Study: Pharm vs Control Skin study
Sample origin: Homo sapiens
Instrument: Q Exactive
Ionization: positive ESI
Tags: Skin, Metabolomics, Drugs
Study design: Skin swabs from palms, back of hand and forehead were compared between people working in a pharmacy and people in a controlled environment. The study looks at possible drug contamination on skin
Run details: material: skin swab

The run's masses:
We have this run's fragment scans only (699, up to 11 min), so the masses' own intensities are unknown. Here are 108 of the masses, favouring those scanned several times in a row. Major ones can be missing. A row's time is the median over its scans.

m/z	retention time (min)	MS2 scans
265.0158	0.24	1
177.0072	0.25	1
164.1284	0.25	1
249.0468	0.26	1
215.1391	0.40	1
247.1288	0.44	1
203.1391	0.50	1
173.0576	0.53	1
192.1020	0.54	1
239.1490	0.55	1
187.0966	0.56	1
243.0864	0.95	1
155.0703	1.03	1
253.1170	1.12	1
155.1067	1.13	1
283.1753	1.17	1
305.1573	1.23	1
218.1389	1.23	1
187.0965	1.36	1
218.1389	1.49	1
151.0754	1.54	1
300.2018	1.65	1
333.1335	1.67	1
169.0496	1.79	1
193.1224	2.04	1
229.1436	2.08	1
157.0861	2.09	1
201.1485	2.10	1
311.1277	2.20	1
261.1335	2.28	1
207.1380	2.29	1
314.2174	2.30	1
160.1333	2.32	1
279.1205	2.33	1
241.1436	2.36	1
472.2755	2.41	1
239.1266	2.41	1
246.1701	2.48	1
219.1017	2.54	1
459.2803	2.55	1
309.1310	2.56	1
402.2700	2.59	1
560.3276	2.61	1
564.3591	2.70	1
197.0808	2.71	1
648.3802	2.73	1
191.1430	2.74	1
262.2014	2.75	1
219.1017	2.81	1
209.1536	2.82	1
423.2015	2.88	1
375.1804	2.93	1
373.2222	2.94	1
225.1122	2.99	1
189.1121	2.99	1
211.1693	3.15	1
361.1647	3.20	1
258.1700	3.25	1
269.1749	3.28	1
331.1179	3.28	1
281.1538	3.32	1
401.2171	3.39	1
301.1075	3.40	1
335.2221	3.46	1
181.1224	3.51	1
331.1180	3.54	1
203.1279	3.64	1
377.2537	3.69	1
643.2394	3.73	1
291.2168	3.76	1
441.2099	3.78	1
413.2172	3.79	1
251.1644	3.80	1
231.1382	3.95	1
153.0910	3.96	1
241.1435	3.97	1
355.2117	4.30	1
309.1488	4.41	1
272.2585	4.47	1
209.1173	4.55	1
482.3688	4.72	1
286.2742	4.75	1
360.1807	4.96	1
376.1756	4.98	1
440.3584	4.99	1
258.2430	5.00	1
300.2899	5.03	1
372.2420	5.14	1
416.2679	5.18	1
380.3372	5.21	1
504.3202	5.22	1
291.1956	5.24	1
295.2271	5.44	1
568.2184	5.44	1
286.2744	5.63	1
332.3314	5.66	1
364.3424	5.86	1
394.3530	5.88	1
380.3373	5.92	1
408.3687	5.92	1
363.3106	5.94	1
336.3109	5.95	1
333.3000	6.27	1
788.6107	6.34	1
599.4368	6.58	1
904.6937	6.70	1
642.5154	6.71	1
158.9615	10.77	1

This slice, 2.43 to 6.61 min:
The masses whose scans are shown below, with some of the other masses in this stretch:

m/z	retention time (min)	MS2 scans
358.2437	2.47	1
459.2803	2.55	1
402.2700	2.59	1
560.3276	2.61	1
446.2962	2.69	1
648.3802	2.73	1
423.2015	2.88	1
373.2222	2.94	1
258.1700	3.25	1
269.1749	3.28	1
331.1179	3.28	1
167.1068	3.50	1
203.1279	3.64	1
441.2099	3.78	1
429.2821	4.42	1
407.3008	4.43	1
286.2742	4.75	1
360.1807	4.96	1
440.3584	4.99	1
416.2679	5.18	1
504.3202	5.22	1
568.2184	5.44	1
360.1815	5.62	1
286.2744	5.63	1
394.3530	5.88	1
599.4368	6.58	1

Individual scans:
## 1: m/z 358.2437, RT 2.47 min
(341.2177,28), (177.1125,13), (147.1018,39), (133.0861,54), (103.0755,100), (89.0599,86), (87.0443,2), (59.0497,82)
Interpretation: [M+NH4]+ of C15H32O8, probably COCCOCCOCCOCCOCCOCCOCCO. Confidence 0.79. Class: Organooxygen compounds.
Chance of each structure for C15H32O8 [M+NH4]+: COCCOCCOCCOCCOCCOCCOCCO (0.79); other (0.21)

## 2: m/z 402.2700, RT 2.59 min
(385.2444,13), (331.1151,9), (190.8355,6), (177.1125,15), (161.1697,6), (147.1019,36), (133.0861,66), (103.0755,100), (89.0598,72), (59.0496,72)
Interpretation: Tentatively COCCOCCOCCOCCOCCOCCOCCOCCO (C17H36O9, [M+NH4]+). Confidence 0.70. Class: Organooxygen compounds.
Chance of each structure for C17H36O9 [M+NH4]+: COCCOCCOCCOCCOCCOCCOCCOCCO (0.70); other (0.30)

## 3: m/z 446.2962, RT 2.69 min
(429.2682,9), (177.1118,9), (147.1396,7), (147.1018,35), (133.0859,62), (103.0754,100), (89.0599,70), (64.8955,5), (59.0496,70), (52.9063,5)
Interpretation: [M+NH4]+ of C19H40O10, probably nonaethylene glycol monomethyl ether, COCCOCCOCCOCCOCCOCCOCCOCCOCCO. Confidence 0.74. Class: Organooxygen compounds.
Chance of each structure for C19H40O10 [M+NH4]+: nonaethylene glycol monomethyl ether, COCCOCCOCCOCCOCCOCCOCCOCCOCCO (0.74); other (0.26)

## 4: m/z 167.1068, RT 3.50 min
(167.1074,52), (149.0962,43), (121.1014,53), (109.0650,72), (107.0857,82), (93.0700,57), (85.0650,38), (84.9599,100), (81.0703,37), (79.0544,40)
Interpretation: The ion is C10H15O2+. Confidence 1.00.

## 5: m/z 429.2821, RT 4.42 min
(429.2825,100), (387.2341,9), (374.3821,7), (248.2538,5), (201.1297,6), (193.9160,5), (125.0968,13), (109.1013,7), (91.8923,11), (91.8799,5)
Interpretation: The ion is C21H42NaO7+. Another ion of the same compound would help confirm this.

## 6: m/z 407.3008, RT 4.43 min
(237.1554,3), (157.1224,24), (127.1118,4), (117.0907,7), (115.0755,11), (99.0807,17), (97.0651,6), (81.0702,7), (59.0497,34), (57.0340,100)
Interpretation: Tentatively C=CCOCC(C)OCC(C)OCC(C)OCC(C)OCC(C)OCC(C)O (C21H42O7, [M+H]+). Confidence 0.54.
Chance of each structure for C21H42O7 [M+H]+: C=CCOCC(C)OCC(C)OCC(C)OCC(C)OCC(C)OCC(C)O (0.54); other (0.46)

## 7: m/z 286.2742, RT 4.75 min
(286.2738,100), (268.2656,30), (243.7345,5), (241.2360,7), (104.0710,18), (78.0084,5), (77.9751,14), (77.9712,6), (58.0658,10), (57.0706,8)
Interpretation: The ion is C17H36NO2+. This scan alone may not settle the call.

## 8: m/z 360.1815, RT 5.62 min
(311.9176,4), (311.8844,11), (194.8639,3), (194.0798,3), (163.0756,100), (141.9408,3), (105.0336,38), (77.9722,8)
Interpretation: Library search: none. Ranked ion formulas (unconfirmed): C20H26NO5+, score 0.17.

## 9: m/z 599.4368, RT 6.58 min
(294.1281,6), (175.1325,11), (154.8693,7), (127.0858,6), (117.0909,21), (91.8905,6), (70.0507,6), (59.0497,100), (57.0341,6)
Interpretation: [M+H]+ of C30H62O11; probably PPG (10), CC(O)COC(C)COC(C)COC(C)COC(C)COC(C)COC(C)COC(C)COC(C)COC(C)CO or a near isomer. Confidence 0.82. Class: Organooxygen compounds.
Chance of each structure for C30H62O11 [M+H]+: PPG (10), CC(O)COC(C)COC(C)COC(C)COC(C)COC(C)COC(C)COC(C)COC(C)COC(C)CO (0.44); CC(O)COC(C)COC(C)COC(C)COC(C)COCC(C)OCC(C)OCC(C)OCC(C)OCC(C)O (0.11); other (0.45)

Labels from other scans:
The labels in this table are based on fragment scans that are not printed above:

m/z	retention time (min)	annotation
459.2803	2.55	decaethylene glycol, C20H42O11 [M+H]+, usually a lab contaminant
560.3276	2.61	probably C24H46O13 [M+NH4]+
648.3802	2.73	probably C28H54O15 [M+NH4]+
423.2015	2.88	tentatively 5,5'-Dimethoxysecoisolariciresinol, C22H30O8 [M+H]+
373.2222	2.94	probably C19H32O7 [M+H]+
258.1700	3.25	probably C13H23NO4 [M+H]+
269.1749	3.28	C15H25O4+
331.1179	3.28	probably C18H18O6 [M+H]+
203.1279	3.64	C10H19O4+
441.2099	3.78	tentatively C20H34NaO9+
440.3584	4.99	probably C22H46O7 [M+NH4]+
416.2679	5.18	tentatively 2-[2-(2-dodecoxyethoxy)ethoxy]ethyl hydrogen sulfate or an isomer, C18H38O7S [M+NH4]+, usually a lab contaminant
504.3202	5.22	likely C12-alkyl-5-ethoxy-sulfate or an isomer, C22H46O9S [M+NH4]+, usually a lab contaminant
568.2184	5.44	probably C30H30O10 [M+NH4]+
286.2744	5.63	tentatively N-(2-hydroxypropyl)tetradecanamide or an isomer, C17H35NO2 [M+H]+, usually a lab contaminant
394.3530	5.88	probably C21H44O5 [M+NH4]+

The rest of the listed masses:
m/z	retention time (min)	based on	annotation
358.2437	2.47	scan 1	likely COCCOCCOCCOCCOCCOCCOCCO, C15H32O8 [M+NH4]+, usually a lab contaminant
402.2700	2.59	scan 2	tentatively COCCOCCOCCOCCOCCOCCOCCOCCO, C17H36O9 [M+NH4]+, usually a lab contaminant
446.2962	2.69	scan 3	likely nonaethylene glycol monomethyl ether, C19H40O10 [M+NH4]+, usually a lab contaminant
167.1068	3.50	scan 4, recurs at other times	C10H15O2+ (perhaps background, or a peak's tail)
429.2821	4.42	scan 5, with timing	probably [M+Na]+ of the molecule that gives 407.3008 (tentatively C=CCOCC(C)OCC(C)OCC(C)OCC(C)OCC(C)OCC(C)O), usually a lab contaminant
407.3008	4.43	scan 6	tentatively C=CCOCC(C)OCC(C)OCC(C)OCC(C)OCC(C)OCC(C)O, C21H42O7 [M+H]+, usually a lab contaminant
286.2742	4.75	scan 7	probably C17H36NO2+
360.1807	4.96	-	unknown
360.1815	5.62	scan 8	unknown
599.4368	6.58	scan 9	likely PPG (10) or an isomer, C30H62O11 [M+H]+, usually a lab contaminant

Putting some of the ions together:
- At 4.43 min, 2 masses probably come from one molecule, tentatively C=CCOCC(C)OCC(C)OCC(C)OCC(C)OCC(C)OCC(C)O (C21H42O7), usually a lab contaminant: 407.3008 [M+H]+ and 429.2821 [M+Na]+.